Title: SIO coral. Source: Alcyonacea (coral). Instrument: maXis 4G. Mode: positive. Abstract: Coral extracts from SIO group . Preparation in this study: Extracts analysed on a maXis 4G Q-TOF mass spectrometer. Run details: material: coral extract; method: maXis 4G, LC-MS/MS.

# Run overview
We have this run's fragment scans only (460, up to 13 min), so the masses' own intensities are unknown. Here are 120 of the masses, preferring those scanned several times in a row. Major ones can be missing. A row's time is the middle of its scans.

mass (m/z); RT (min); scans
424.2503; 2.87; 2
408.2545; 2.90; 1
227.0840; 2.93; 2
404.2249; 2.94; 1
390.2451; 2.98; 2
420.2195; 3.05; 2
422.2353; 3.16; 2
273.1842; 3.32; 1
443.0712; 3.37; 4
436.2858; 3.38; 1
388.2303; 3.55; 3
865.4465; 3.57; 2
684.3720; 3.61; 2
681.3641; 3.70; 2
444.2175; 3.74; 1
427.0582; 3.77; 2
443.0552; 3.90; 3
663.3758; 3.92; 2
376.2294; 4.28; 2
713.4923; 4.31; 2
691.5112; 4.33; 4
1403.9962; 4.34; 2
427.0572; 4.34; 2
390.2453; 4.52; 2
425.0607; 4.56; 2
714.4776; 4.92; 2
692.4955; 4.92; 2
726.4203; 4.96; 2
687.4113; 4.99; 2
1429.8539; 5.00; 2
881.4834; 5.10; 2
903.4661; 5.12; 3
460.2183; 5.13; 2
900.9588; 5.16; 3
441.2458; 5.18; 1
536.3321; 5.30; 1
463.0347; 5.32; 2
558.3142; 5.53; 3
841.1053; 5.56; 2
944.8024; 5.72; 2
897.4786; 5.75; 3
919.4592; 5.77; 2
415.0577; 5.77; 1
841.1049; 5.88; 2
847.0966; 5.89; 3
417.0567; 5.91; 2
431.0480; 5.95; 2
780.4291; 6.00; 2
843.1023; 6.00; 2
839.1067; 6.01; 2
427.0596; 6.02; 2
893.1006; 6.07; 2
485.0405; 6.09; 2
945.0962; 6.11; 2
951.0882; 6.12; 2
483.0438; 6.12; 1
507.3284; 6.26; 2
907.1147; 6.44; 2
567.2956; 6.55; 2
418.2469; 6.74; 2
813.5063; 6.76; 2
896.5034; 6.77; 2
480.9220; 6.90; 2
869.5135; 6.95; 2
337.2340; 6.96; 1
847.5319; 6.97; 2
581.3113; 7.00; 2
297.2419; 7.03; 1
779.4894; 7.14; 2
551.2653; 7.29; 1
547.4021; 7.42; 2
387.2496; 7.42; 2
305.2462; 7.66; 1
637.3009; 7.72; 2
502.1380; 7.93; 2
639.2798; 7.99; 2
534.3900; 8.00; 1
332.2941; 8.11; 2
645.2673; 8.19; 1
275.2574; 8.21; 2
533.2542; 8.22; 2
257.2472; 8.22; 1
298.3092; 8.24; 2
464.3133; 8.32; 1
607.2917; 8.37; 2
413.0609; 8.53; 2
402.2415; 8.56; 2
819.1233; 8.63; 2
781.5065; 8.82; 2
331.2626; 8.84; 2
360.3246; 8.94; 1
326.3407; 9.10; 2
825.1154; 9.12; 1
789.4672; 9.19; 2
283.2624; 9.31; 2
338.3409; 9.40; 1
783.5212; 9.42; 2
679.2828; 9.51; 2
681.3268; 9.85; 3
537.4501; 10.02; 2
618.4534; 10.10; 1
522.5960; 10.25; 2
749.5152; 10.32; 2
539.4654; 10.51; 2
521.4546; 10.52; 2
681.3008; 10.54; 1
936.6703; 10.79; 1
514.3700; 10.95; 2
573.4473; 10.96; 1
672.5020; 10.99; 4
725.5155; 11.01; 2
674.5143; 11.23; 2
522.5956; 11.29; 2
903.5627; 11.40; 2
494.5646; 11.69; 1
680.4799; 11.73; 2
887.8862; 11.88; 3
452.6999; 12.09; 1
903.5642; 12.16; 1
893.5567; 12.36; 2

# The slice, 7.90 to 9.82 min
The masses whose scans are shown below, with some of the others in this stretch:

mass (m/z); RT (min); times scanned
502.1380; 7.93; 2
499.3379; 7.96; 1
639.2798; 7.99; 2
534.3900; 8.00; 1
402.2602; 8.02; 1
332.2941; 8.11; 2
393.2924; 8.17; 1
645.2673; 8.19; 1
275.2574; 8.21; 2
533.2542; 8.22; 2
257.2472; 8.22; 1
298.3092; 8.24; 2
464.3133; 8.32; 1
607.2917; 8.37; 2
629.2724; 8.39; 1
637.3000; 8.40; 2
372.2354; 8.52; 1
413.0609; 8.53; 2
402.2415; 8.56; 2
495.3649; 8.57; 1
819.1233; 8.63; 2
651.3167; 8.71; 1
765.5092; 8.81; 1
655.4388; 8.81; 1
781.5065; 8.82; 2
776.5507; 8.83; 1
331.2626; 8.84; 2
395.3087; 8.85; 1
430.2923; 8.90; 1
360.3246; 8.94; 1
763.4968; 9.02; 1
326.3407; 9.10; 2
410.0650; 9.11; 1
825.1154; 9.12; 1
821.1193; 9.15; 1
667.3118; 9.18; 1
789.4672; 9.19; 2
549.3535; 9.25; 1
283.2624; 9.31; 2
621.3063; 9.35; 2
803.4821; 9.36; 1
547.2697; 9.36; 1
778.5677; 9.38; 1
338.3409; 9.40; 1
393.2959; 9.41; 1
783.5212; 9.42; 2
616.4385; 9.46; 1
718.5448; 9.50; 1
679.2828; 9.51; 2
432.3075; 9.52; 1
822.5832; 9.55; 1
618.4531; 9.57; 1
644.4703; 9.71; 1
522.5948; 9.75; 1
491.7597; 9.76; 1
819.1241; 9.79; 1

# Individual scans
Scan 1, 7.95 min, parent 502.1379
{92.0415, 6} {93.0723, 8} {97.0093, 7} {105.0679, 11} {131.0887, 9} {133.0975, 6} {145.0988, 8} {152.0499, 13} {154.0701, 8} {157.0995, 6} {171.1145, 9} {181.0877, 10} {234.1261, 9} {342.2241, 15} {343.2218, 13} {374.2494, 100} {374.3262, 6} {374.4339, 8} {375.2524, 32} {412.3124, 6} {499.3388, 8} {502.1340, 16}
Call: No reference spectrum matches. No confident formula. Low-mass fragments fit 152.0499 C11H6N+.

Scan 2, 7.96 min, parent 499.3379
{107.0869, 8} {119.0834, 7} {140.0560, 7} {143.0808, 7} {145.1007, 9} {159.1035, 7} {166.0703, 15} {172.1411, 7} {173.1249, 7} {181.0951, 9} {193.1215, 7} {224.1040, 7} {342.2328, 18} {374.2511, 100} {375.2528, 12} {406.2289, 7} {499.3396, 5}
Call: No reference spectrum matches. No confident formula. Low-mass fragments fit 145.1007 C11H13+, 143.0808 C6H11N2O2+.

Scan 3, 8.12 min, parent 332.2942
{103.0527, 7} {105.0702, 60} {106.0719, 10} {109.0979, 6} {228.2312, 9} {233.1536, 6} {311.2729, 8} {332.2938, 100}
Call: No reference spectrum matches. Formula candidates: C22H38NO+, score 0.67. The first would be C22H37NO as [M+H]+. Under C22H38NO+: assigned ions: 228.2312 C14H30NO+, 105.0702 C8H9+.

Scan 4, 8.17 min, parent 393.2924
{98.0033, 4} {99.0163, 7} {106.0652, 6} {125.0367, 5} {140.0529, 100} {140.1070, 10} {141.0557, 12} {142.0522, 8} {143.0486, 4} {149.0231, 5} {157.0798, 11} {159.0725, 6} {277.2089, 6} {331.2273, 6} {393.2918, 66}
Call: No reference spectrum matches. No confident formula. Low-mass fragments fit 140.1070 C8H14NO+, 106.0652 C7H8N+.

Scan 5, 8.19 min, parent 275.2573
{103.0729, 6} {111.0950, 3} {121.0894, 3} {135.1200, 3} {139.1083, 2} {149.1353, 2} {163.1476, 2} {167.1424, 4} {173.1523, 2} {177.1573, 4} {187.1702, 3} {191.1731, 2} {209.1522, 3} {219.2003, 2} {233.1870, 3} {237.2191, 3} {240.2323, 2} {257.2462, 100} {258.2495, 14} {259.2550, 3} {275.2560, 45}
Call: Best ion formula, uncertain: C16H35O3+. Another ion of the same compound would help confirm this.
Peaks:
  m/z 257.2462 C16H33O2+
  m/z 275.2560 precursor

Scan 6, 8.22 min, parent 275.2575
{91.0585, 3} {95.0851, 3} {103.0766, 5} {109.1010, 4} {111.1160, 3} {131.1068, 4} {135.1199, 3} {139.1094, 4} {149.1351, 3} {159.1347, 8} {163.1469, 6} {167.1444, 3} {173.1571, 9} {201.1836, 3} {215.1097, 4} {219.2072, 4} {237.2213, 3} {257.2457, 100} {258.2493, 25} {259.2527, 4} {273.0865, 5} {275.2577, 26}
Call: The ion is C16H35O3+. Another ion of the same compound would help confirm this.
Peaks:
  m/z 109.1010 C8H13+
  m/z 131.1068 C7H15O2+
  m/z 257.2457 C16H33O2+
  m/z 275.2577 precursor

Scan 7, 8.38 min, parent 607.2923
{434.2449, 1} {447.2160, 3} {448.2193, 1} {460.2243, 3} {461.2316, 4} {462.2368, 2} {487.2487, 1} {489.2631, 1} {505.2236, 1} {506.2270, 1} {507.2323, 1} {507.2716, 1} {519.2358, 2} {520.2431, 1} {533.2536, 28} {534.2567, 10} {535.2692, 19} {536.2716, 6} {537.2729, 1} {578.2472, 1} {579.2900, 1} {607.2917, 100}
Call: Best ion formula, uncertain: C36H39N4O5+. Another ion of the same compound would help confirm this.
Peaks:
  m/z 461.2316 C30H29N4O+
  m/z 505.2236 C31H29N4O3+
  m/z 519.2358 C32H31N4O3+
  m/z 533.2536 C33H33N4O3+
  m/z 535.2692 C33H35N4O3+
  m/z 607.2917 precursor

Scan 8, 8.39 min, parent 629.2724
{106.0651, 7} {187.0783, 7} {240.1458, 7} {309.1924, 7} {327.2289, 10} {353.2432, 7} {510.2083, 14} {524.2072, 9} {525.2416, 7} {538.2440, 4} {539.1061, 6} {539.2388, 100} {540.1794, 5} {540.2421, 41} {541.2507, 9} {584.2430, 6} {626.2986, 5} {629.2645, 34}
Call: Ion C36H38N4NaO5+, likely [M+Na]+ of C36H38N4O5; structure open.
Peaks:
  m/z 106.0651 C7H8N+
  m/z 240.1458 C13H19N3Na+
  m/z 510.2083 C29H31N2NaO5+•
  m/z 538.2440 C34H33N3NaO2+
  m/z 539.2388 C33H32N4NaO2+
  m/z 629.2645 precursor

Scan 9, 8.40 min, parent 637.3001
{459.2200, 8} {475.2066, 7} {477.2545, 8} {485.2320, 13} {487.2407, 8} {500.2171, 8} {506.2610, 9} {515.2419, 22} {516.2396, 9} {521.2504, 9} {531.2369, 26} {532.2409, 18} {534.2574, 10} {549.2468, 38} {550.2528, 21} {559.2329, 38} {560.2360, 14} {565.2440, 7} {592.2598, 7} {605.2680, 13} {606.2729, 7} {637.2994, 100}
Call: Best ion formula, uncertain: C37H41N4O6+. Likely class: Tetrapyrroles and derivatives.
Peaks:
  m/z 459.2200 C23H31N4O6+
  m/z 477.2545 C32H33N2O2+
  m/z 500.2171 C29H30N3O5+
  m/z 506.2610 C29H36N3O5+
  m/z 516.2396 C34H32N2O3+•
  m/z 531.2369 C33H31N4O3+
  m/z 532.2409 C30H34N3O6+
  m/z 534.2574 C30H36N3O6+
  m/z 549.2468 C33H33N4O4+
  m/z 550.2528 C33H34N4O4+•
  m/z 559.2329 C34H31N4O4+
  m/z 565.2440 C33H33N4O5+
  m/z 637.2994 precursor
Candidates for C37H40N4O6 [M+H]+, with the chance of each:
  C=Cc1c2[nH]c(c1C)C=C1NC(=C3c4[nH]c(c(C)c4C(=O)C3C(=O)OC)C=c3[nH]c(c(C=O)c3CC)=C2)C(CCC(=O)OCC)C1C (38%)
  none of these (62%)

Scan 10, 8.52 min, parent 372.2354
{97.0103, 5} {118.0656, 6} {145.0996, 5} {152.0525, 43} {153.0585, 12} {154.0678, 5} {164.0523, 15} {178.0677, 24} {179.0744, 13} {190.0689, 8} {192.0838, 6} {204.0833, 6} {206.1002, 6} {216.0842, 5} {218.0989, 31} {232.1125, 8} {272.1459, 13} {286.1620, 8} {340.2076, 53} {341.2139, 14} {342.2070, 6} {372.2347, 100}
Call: Ion C23H34NOS+, likely [M+H]+ of C23H33NOS; structure open. Likely class: Azoles.
Peaks:
  m/z 97.0103 C5H5S+
  m/z 118.0656 C8H8N+
  m/z 152.0525 C8H10NS+
  m/z 154.0678 C8H12NS+
  m/z 164.0523 C9H10NS+
  m/z 178.0677 C10H12NS+
  m/z 190.0689 C11H12NS+
  m/z 192.0838 C11H14NS+
  m/z 204.0833 C12H14NS+
  m/z 206.1002 C12H16NS+
  m/z 216.0842 C13H14NS+
  m/z 218.0989 C13H16NS+
  m/z 272.1459 C17H22NS+
  m/z 286.1620 C18H24NS+
  m/z 340.2076 C22H30NS+
  m/z 372.2347 precursor
Candidates for C23H33NOS [M+H]+, with the chance of each:
  C=CCC(CCC(C)=CC=CCCC=Cc1csc(C2CC2C)n1)OC (44%)
  C=CCC(CCC(C)=CC=CCCC=Cc1nc(C2CC2C)cs1)OC (10%)
  none of these (46%)

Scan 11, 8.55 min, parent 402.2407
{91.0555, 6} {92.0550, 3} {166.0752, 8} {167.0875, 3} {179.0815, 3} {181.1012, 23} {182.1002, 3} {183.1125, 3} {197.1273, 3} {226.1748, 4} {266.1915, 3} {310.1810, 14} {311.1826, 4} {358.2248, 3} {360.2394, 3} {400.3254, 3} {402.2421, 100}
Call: Best ion formula, uncertain: C27H32NO2+. This scan alone may not settle the call.

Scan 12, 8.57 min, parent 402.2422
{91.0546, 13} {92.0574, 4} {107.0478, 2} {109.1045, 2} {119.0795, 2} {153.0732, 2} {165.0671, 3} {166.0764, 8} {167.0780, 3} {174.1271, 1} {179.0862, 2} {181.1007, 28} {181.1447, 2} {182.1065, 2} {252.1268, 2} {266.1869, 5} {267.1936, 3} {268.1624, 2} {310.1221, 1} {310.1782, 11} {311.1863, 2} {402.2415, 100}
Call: Ion C27H32NO2+, likely [M+H]+ of C27H31NO2; structure open.
Peaks:
  m/z 91.0546 C7H7+
  m/z 107.0478 C7H7O+
  m/z 166.0764 C13H10+•
  m/z 174.1271 C12H16N+
  m/z 181.1007 C14H13+
  m/z 310.1782 C20H24NO2+
  m/z 402.2415 precursor
Candidates for C27H31NO2 [M+H]+, with the chance of each:
  benzyl 6-(dibenzylamino)hexanoate, O=C(CCCCCN(Cc1ccccc1)Cc1ccccc1)OCc1ccccc1 (6%)
  benzyl (2S)-2-(dibenzylamino)-4-methylpentanoate, CC(C)CC(C(=O)OCc1ccccc1)N(Cc1ccccc1)Cc1ccccc1 (4%)
  none of these (90%)

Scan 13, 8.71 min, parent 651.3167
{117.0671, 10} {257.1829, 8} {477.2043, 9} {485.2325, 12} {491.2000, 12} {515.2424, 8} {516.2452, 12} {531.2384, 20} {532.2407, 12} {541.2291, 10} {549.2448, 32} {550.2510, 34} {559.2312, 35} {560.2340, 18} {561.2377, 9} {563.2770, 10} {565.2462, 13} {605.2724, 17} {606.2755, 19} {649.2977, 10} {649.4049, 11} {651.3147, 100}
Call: Best ion formula, uncertain: C38H43N4O6+.
Peaks:
  m/z 477.2043 C32H29O4+
  m/z 491.2000 C36H27O2+
  m/z 516.2452 C30H34N3O5+
  m/z 531.2384 C33H31N4O3+
  m/z 532.2407 C30H34N3O6+
  m/z 541.2291 C32H33N2O6+
  m/z 559.2312 C36H33NO5+•
  m/z 605.2724 C36H37N4O5+
  m/z 651.3147 precursor

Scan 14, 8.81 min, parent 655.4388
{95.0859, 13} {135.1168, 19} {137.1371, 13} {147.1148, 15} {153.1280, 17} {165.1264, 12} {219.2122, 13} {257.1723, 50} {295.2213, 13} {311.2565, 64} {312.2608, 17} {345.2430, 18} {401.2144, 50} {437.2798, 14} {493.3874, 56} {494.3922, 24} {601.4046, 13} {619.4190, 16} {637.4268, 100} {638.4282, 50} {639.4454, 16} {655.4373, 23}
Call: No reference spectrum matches. No confident formula. Losses from the precursor: H2O to 637.4268, 2 H2O to 619.4190, 3 H2O to 601.4046, C6H10O5 to 493.3874. Low-mass fragments fit 135.1168 C10H15+, 95.0859 C7H11+.

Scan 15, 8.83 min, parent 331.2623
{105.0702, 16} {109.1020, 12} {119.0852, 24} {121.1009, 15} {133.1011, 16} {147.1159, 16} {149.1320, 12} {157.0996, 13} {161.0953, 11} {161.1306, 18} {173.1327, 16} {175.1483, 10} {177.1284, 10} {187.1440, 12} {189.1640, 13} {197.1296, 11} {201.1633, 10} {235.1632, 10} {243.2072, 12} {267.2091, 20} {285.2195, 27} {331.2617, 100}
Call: The ion is C22H35O2+.
Peaks:
  m/z 105.0702 C8H9+
  m/z 119.0852 C9H11+
  m/z 121.1009 C9H13+
  m/z 133.1011 C10H13+
  m/z 147.1159 C11H15+
  m/z 149.1320 C11H17+
  m/z 161.0953 C11H13O+
  m/z 173.1327 C13H17+
  m/z 175.1483 C13H19+
  m/z 189.1640 C14H21+
  m/z 201.1633 C15H21+
  m/z 267.2091 C20H27+
  m/z 285.2195 C20H29O+
  m/z 331.2617 precursor

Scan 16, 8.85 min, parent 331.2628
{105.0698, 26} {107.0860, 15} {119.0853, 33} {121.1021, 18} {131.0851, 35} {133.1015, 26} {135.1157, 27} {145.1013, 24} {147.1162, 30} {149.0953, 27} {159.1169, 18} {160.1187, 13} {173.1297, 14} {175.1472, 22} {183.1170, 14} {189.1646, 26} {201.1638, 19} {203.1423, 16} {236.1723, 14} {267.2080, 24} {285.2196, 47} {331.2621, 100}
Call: The ion is C22H35O2+. Likely class: Fatty Acyls.
Peaks:
  m/z 105.0698 C8H9+
  m/z 107.0860 C8H11+
  m/z 119.0853 C9H11+
  m/z 131.0851 C10H11+
  m/z 133.1015 C10H13+
  m/z 135.1157 C10H15+
  m/z 145.1013 C11H13+
  m/z 147.1162 C11H15+
  m/z 149.0953 C10H13O+
  m/z 159.1169 C12H15+
  m/z 175.1472 C13H19+
  m/z 201.1638 C15H21+
  m/z 203.1423 C14H19O+
  m/z 285.2196 C20H29O+
  m/z 331.2621 precursor

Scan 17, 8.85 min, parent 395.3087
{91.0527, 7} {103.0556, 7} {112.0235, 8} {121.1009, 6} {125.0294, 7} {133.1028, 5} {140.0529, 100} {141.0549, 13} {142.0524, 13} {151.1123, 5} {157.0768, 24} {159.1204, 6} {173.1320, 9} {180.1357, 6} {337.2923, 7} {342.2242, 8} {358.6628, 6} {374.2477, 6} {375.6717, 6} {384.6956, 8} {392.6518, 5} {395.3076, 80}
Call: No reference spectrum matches. No confident formula. Low-mass fragments fit 173.1320 C13H17+, 121.1009 C9H13+.

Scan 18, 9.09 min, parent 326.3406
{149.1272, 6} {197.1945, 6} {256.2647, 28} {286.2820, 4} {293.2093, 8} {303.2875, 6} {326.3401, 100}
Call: Best ion formula, uncertain: C21H44NO+. This scan alone may not settle the call.

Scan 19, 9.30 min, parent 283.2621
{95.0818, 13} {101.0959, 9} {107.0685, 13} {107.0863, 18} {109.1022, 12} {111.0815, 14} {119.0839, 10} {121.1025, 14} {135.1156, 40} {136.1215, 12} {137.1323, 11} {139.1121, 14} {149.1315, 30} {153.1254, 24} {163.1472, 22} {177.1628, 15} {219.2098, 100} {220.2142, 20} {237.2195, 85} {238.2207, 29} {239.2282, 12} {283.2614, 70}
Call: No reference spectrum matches. Formula candidates: C18H35O2+, score 0.49. Losses from the precursor: C2H6O to 237.2195. Low-mass fragments fit 139.1121 C9H15O+, 137.1323 C10H17+, 101.0959 C6H13O+.

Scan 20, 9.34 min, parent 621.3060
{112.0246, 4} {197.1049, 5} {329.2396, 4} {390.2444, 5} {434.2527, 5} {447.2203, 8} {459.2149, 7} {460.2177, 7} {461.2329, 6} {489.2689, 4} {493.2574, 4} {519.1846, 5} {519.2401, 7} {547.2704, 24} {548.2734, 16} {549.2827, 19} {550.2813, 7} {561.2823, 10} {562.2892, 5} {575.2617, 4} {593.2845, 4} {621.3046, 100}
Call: Best ion formula, uncertain: C37H41N4O5+. Likely class: Tetrapyrroles and derivatives.
Peaks:
  m/z 112.0246 CH6NO5+
  m/z 197.1049 C10H15NO3+•
  m/z 493.2574 C31H33N4O2+
  m/z 519.2401 C32H31N4O3+
  m/z 547.2704 C34H35N4O3+
  m/z 548.2734 C34H36N4O3+•
  m/z 549.2827 C34H37N4O3+
  m/z 550.2813 C35H38N2O4+•
  m/z 561.2823 C35H37N4O3+
  m/z 562.2892 C35H38N4O3+•
  m/z 575.2617 C35H35N4O4+
  m/z 593.2845 C36H39N3O5+•
  m/z 621.3046 precursor

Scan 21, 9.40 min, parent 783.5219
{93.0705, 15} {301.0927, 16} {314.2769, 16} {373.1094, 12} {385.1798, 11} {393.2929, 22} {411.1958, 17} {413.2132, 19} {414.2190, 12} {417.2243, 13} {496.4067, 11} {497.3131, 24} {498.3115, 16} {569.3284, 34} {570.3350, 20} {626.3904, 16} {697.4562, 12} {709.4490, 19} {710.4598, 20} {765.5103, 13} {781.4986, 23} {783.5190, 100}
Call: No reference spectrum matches. No confident formula. Losses from the precursor: H2O to 765.5103.

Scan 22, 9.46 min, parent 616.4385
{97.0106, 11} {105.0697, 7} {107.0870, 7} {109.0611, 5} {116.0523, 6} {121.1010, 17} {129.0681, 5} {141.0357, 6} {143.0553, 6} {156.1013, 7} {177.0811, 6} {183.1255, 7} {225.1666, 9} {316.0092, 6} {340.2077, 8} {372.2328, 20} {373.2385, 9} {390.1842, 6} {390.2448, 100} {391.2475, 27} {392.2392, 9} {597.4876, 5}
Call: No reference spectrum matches. No confident formula. Low-mass fragments fit 121.1010 C9H13+, 105.0697 C8H9+.

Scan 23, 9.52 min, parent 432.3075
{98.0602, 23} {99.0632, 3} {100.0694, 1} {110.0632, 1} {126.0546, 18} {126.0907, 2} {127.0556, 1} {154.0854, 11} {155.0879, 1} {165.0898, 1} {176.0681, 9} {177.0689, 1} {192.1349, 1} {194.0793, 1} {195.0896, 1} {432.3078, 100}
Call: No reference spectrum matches. No confident formula. Low-mass fragments fit 126.0546 C6H8NO2+, 98.0602 C5H8NO+.

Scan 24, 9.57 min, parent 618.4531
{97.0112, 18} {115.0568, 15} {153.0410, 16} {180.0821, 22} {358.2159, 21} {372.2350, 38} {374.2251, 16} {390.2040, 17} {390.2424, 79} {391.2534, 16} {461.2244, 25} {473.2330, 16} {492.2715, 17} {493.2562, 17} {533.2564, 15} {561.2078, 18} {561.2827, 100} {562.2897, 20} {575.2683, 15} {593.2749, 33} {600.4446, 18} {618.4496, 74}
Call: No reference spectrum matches. No confident formula.

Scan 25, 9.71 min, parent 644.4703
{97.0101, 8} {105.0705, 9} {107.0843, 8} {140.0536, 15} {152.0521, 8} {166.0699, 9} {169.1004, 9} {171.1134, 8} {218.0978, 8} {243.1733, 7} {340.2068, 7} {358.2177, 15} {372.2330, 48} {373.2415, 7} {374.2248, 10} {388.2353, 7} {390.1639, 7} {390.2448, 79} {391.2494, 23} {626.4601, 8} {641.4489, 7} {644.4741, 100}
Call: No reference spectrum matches. No confident formula. Low-mass fragments fit 169.1004 C13H13+, 107.0843 C8H11+.

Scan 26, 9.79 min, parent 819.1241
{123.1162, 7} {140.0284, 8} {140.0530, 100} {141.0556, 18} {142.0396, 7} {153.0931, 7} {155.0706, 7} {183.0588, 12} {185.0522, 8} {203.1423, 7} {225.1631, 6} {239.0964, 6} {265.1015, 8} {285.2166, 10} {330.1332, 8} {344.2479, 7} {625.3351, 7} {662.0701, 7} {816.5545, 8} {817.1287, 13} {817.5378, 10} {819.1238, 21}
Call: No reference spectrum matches. No confident formula. Low-mass fragments fit 155.0706 C8H11O3+, 123.1162 C9H15+.

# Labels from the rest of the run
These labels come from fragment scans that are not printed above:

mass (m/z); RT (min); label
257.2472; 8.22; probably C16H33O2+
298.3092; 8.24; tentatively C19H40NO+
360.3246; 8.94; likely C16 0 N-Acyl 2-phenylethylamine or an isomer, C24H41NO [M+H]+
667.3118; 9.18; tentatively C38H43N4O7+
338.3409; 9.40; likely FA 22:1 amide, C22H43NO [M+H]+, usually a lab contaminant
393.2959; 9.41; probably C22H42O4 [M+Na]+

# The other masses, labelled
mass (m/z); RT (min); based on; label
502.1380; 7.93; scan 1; unassigned
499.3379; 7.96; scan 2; unassigned
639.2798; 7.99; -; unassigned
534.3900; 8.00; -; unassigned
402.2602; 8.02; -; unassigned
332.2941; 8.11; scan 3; unassigned
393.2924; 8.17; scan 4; unassigned
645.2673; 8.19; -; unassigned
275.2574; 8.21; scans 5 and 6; tentatively C16H35O3+
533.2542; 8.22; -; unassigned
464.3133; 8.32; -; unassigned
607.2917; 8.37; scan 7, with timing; probably [M+H]+ of the molecule that gives 629.2724 (C36H38N4O5)
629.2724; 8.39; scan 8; probably C36H38N4O5 [M+Na]+
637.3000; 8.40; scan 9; tentatively C37H41N4O6+
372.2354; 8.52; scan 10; probably C23H33NOS [M+H]+
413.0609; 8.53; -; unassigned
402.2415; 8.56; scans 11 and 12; probably C27H31NO2 [M+H]+
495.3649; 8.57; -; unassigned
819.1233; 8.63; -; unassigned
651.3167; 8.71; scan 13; tentatively C38H43N4O6+
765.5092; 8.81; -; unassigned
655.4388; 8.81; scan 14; unassigned
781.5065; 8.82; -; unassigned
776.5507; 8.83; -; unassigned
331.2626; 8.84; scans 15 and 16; C22H35O2+
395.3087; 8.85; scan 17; unassigned
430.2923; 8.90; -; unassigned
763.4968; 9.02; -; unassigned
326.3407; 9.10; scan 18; tentatively C21H44NO+
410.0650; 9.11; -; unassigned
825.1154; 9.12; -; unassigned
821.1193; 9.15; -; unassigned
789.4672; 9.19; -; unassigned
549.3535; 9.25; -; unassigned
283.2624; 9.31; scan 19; unassigned
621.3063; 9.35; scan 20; tentatively C37H41N4O5+
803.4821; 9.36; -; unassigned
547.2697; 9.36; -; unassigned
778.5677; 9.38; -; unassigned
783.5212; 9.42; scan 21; unassigned
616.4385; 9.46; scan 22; unassigned
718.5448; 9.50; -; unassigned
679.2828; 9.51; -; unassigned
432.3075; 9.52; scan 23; unassigned
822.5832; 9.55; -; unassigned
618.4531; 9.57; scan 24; unassigned
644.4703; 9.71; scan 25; unassigned
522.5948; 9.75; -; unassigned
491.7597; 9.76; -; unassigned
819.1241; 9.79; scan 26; unassigned

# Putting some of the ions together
- At 8.39 min, 2 masses probably come from one molecule, C36H38N4O5: 629.2724 [M+Na]+ and 607.2917 [M+H]+.